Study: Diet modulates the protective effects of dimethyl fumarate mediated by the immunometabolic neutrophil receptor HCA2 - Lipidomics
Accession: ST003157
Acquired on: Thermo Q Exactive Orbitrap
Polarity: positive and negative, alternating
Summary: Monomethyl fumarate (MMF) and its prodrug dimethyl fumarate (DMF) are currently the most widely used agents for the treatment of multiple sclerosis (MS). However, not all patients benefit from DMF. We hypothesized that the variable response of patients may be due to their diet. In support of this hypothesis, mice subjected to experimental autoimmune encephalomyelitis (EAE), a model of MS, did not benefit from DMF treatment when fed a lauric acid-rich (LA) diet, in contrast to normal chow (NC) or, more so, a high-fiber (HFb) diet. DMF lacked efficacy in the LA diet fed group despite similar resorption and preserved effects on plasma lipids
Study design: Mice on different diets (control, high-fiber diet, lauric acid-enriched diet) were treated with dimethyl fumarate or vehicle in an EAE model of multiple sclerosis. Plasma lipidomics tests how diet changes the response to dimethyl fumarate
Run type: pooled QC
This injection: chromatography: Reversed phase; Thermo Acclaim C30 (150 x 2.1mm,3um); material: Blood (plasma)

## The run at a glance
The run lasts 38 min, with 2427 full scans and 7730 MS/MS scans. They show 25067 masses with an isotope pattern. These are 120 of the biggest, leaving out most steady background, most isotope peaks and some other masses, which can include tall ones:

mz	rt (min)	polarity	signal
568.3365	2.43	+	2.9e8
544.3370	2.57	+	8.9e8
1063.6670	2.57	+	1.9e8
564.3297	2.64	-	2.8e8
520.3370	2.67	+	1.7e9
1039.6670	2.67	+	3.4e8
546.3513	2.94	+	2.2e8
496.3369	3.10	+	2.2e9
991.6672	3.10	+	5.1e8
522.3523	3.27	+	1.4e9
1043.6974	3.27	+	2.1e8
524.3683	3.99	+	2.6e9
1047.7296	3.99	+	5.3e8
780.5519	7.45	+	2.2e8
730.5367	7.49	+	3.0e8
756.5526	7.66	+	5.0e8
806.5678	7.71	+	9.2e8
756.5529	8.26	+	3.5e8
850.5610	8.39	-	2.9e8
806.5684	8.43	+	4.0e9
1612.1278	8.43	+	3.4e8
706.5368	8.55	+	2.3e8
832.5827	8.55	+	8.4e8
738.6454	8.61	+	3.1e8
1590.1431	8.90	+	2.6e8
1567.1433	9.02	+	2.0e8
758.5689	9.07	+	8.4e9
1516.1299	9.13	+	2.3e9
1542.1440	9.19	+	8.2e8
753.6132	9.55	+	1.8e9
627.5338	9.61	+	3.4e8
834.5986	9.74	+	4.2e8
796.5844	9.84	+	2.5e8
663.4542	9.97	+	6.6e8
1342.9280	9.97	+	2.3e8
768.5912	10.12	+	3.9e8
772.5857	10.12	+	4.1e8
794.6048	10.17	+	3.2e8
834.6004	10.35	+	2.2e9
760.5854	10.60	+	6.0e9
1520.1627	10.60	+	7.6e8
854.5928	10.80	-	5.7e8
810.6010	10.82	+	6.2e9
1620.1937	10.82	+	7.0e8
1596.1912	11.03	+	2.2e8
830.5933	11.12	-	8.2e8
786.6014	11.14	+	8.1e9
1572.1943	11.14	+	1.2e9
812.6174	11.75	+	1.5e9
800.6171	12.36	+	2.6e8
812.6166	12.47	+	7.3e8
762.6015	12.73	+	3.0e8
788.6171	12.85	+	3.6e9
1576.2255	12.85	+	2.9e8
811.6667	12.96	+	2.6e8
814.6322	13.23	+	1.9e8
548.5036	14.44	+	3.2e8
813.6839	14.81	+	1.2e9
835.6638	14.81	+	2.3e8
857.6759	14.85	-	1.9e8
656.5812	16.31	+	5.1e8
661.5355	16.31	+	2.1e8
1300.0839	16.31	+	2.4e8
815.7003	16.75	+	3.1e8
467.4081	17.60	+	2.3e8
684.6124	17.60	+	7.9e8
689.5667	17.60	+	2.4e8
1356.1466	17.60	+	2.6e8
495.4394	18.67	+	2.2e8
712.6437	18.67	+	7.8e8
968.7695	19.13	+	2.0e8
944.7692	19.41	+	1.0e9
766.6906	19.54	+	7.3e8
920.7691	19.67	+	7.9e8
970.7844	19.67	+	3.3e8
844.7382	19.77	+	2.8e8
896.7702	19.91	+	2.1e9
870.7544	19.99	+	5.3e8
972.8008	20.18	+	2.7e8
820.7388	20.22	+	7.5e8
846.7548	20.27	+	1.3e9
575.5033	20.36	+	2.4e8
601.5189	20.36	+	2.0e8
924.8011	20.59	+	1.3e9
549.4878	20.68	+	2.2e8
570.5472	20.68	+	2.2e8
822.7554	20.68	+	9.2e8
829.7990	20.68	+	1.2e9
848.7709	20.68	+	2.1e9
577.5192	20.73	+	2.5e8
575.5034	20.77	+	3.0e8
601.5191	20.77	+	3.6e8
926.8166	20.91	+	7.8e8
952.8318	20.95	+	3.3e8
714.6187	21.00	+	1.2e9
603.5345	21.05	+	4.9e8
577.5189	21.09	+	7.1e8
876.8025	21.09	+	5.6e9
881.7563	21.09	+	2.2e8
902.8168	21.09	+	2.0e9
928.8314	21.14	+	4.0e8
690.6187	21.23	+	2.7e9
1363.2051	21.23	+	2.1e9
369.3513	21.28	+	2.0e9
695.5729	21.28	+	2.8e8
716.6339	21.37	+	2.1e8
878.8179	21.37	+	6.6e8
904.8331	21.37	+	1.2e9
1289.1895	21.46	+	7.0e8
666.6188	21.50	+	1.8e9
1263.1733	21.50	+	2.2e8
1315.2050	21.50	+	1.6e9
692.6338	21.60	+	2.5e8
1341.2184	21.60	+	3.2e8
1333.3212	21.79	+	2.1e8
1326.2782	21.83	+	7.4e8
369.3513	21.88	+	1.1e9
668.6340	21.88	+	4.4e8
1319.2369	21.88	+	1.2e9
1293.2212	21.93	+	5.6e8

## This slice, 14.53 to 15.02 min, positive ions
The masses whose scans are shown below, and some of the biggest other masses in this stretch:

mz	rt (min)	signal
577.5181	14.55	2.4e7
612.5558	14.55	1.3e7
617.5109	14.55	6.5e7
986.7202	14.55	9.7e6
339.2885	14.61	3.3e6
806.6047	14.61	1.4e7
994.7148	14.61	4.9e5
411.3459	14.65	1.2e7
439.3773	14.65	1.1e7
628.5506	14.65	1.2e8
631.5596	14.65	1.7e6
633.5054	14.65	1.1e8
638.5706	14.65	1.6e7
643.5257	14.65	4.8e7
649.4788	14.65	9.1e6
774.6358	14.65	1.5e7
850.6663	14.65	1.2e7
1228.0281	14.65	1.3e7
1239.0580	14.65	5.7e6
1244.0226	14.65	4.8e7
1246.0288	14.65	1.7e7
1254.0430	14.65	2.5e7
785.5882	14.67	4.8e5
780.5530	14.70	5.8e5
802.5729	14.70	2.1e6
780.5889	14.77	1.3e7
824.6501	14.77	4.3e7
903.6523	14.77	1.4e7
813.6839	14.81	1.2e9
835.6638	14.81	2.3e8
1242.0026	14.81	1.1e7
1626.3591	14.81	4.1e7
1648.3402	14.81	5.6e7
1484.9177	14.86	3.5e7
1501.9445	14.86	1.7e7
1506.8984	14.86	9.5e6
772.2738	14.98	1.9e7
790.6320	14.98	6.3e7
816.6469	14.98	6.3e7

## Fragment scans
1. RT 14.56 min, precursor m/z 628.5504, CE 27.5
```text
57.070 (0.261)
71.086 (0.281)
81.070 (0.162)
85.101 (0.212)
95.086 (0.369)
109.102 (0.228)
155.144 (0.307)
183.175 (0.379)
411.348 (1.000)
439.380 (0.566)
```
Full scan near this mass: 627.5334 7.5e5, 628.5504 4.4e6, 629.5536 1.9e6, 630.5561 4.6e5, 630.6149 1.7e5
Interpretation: [M+NH4]+ of TG 34:0, C37H70O6 (rule-based lipid annotation). Only the total of carbons and double bonds is known.
Assigned peaks:
  m/z 439.380 C27H51O4+
  m/z 411.348 C25H47O4+
  m/z 183.175 C12H23O+
  m/z 155.144 C10H19O+
  m/z 109.102 C8H13+
  m/z 95.086 C7H11+
  m/z 85.101 C6H13+
  m/z 81.070 C6H9+
  m/z 71.086 C5H11+
  m/z 57.070 C4H9+

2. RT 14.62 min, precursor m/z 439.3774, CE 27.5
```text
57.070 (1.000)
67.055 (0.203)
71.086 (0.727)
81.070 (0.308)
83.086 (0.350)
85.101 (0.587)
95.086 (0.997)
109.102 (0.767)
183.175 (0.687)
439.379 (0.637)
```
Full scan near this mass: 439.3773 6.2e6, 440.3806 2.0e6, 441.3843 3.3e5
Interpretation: The ion is C27H51O4+.
Assigned peaks:
  m/z 439.379 C27H51O4+ precursor
  m/z 183.175 C12H23O+
  m/z 109.102 C8H13+
  m/z 95.086 C7H11+
  m/z 85.101 C6H13+
  m/z 83.086 C6H11+
  m/z 81.070 C6H9+
  m/z 71.086 C5H11+
  m/z 67.055 C5H7+
  m/z 57.070 C4H9+

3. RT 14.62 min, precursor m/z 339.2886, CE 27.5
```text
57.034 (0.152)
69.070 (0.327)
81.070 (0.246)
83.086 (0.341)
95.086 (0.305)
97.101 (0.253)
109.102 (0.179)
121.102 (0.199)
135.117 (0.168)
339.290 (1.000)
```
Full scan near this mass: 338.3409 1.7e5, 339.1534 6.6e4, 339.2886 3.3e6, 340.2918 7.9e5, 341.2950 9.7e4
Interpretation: The ion is C21H39O3+.
Assigned peaks:
  m/z 339.290 C21H39O3+ precursor
  m/z 135.117 C10H15+
  m/z 121.102 C9H13+
  m/z 109.102 C8H13+
  m/z 97.101 C7H13+
  m/z 95.086 C7H11+
  m/z 83.086 C6H11+
  m/z 81.070 C6H9+
  m/z 69.070 C5H9+
  m/z 57.034 C3H5O+

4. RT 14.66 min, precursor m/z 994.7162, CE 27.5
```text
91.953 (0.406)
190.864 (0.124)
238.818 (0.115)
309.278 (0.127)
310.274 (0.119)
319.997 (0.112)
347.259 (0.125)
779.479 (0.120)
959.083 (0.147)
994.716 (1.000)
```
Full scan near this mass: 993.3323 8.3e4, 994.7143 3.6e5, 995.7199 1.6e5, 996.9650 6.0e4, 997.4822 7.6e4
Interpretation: The ion is C54H101NNaO13+. Another ion of the same compound would help confirm this.

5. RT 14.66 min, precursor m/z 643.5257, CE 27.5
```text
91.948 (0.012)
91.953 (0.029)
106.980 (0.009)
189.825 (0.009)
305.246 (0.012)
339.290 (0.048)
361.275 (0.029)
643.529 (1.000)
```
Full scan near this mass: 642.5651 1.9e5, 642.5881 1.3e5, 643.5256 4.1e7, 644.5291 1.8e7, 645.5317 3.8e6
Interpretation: Likely formula C39H72O5 ([M+Na]+, ion C39H72NaO5+).

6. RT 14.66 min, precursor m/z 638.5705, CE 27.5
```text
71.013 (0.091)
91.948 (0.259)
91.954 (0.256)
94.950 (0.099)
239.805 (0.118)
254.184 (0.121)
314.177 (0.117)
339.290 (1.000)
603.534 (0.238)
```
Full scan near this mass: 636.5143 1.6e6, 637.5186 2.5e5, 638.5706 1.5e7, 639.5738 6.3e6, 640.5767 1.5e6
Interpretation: Comes out with scan 5, and together they fit one molecule, C39H72O5, as [M+Na]+ there and [M+NH4]+ here. DG 18:1_18:1, C39H72O5, [M+NH4]+; diacylglycerol by its class-specific fragments.
Assigned peaks:
  m/z 603.534 C39H71O4+
  m/z 339.290 C21H39O3+
  m/z 71.013 C3H3O2+

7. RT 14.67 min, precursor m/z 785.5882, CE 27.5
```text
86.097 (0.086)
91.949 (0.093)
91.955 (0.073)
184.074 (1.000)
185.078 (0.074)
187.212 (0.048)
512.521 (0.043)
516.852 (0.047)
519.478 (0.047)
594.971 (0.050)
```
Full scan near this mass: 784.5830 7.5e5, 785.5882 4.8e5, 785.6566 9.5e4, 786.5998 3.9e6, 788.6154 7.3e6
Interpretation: [M+H]+ of PC 36:3, C44H82NO8P. The selected precursor is its M+1 isotope peak.

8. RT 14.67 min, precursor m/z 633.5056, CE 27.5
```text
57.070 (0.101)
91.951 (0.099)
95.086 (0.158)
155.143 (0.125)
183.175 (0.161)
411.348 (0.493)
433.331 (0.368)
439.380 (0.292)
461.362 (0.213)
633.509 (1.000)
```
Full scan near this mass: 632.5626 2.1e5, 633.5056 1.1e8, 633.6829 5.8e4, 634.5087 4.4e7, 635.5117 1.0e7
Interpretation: Comes out with scan 1, and together they fit one molecule, C37H70O6, as [M+NH4]+ there and [M+Na]+ here. That would make the ion C37H70NaO6+.
Assigned peaks:
  m/z 633.509 C37H70NaO6+ precursor
  m/z 461.362 C27H50NaO4+
  m/z 433.331 C25H46NaO4+
  m/z 183.175 C12H23O+
  m/z 155.143 C10H19O+
  m/z 95.086 C7H11+
  m/z 57.070 C4H9+

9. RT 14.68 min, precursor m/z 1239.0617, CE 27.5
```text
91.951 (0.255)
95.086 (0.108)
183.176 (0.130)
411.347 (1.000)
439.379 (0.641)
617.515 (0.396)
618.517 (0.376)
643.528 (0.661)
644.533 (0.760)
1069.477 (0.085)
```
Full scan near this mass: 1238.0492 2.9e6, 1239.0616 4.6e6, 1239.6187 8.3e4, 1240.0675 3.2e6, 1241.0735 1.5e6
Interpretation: The ion is C74H144NO12+. Another ion of the same compound would help confirm this. Some main peaks are unassigned, so the spectrum may be mixed.

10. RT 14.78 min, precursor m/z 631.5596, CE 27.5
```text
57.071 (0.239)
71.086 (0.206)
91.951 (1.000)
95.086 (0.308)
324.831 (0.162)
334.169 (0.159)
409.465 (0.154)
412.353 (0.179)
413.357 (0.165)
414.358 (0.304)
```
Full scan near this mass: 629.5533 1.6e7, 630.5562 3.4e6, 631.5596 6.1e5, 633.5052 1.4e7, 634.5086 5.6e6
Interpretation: By mass alone: 95.086 C7H11+, 71.086 C5H11+, 57.071 C4H9+.

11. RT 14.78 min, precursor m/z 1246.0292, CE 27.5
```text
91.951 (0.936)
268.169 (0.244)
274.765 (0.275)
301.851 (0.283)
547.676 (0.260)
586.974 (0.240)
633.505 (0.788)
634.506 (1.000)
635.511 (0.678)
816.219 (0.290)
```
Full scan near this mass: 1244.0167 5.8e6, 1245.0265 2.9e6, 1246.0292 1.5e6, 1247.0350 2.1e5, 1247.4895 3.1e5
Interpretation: Tentative composition C74H140NaO12+. The selected precursor is its M+2 isotope peak.

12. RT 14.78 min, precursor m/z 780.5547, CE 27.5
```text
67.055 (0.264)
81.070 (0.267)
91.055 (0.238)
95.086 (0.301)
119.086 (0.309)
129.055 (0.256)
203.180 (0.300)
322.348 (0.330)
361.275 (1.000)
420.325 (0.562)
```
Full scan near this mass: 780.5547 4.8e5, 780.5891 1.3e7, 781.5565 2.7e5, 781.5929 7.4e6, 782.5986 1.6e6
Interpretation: The ion is C44H79NO8P+.
Assigned peaks:
  m/z 361.275 C23H37O3+
  m/z 322.348 C22H44N+
  m/z 203.180 C15H23+
  m/z 129.055 C6H9O3+
  m/z 119.086 C9H11+
  m/z 95.086 C7H11+
  m/z 91.055 C7H7+
  m/z 81.070 C6H9+
  m/z 67.055 C5H7+

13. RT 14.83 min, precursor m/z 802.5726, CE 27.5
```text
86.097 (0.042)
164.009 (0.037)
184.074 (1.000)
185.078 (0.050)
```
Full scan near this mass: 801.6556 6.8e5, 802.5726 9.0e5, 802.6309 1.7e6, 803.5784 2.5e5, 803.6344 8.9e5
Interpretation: The ion is C45H82NNaO7P+. Another ion of the same compound would help confirm this.
Assigned peaks:
  m/z 86.097 C5H12N+

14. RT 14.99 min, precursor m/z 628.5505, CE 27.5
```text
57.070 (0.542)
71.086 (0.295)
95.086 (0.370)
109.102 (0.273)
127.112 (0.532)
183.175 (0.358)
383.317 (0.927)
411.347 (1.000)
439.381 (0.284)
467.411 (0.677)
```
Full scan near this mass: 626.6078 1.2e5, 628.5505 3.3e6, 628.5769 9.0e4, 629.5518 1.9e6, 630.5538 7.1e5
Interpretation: triacylglycerol; TG 34:0; C37H70O6; [M+NH4]+. Sum composition; the individual chains are not resolved.
Assigned peaks:
  m/z 467.411 C29H55O4+
  m/z 439.381 C27H51O4+
  m/z 411.347 C25H47O4+
  m/z 383.317 C23H43O4+
  m/z 183.175 C12H23O+
  m/z 127.112 C8H15O+
  m/z 109.102 C8H13+
  m/z 95.086 C7H11+
  m/z 71.086 C5H11+
  m/z 57.070 C4H9+

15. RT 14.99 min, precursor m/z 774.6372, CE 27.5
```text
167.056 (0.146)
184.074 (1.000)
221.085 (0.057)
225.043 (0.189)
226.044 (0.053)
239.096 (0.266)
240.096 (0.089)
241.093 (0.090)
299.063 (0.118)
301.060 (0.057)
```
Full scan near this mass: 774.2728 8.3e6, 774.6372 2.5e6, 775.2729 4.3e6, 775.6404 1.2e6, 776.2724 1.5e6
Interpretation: [M+H]+ of PC O-36:1, C44H88NO7P.
Assigned peaks:
  m/z 184.074 C5H15NO4P+

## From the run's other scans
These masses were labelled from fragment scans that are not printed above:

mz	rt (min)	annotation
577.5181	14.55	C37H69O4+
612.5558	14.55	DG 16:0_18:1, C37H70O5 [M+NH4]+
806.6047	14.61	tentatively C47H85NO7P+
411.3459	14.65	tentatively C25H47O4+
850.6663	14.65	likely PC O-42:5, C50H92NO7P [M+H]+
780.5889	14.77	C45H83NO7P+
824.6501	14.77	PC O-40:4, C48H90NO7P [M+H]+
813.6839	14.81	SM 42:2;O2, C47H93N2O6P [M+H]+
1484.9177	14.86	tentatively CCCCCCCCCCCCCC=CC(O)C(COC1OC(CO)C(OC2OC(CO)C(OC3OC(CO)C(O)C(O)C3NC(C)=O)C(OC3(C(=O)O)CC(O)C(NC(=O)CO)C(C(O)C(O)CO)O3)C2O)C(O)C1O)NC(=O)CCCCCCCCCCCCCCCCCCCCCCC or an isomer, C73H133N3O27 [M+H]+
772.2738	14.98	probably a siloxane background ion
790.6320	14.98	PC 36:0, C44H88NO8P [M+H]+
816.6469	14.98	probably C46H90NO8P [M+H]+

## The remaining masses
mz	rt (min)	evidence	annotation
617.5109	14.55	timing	probably [M+Na]+ of the molecule that gives 612.5558 (DG 16:0_18:1)
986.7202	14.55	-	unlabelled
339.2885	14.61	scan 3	C21H39O3+
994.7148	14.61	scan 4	probably C54H101NNaO13+
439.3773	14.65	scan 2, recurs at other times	C27H51O4+ (perhaps background, or a peak's tail)
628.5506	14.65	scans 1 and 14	TG 34:0, C37H70O6 [M+NH4]+
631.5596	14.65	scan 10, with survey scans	probably an isotope peak of 628.5506
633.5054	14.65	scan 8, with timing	probably [M+Na]+ of the molecule that gives 628.5506 (TG 34:0)
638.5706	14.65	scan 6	DG 18:1_18:1, C39H72O5 [M+NH4]+
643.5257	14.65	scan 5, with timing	probably [M+Na]+ of the molecule that gives 638.5706 (DG 18:1_18:1)
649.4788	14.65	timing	probably [M+K]+ of the molecule that gives 628.5506 (TG 34:0)
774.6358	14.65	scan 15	PC O-36:1, C44H88NO7P [M+H]+
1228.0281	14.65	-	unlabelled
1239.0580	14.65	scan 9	probably C74H144NO12+ (the spectrum may be mixed)
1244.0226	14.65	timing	probably [2M+Na]+ of the molecule that gives 628.5506 (TG 34:0)
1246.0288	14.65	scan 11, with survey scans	probably an isotope peak of 1244.0226
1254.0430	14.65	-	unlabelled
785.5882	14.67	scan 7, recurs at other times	perhaps an isotope peak of C44H83NO8P+ (perhaps background, or a peak's tail)
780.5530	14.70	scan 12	C44H79NO8P+
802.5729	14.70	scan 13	probably C45H82NNaO7P+
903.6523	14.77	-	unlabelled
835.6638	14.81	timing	probably [M+Na]+ of the molecule that gives 813.6839 (SM 42:2;O2)
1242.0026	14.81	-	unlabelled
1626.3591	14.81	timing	probably [2M+H]+ of the molecule that gives 813.6839 (SM 42:2;O2)
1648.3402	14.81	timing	probably [2M+Na]+ of the molecule that gives 813.6839 (SM 42:2;O2)
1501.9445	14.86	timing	probably [M+NH4]+ of the molecule that gives 1484.9177 (C73H133N3O27)
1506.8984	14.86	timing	probably [M+Na]+ of the molecule that gives 1484.9177 (C73H133N3O27)

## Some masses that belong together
- At 14.55 min, 2 masses probably come from one molecule, DG 16:0_18:1 (C37H70O5): 612.5558 [M+NH4]+ and 617.5109 [M+Na]+.
- At 14.65 min, 4 masses probably come from one molecule, TG 34:0 (C37H70O6): 628.5506 [M+NH4]+, 633.5054 [M+Na]+, 649.4788 [M+K]+ and 1244.0226 [2M+Na]+.
- At 14.65 min, 2 masses probably come from one molecule, DG 18:1_18:1 (C39H72O5): 638.5706 [M+NH4]+ and 643.5257 [M+Na]+.
- At 14.81 min, 4 masses probably come from one molecule, SM 42:2;O2 (C47H93N2O6P): 813.6839 [M+H]+, 835.6638 [M+Na]+, 1626.3591 [2M+H]+ and 1648.3402 [2M+Na]+.
- At 14.86 min, 3 masses probably come from one molecule, tentatively CCCCCCCCCCCCCC=CC(O)C(COC1OC(CO)C(OC2OC(CO)C(OC3OC(CO)C(O)C(O)C3NC(C)=O)C(OC3(C(=O)O)CC(O)C(NC(=O)CO)C(C(O)C(O)CO)O3)C2O)C(O)C1O)NC(=O)CCCCCCCCCCCCCCCCCCCCCCC or an isomer (C73H133N3O27): 1484.9177 [M+H]+, 1506.8984 [M+Na]+ and 1501.9445 [M+NH4]+.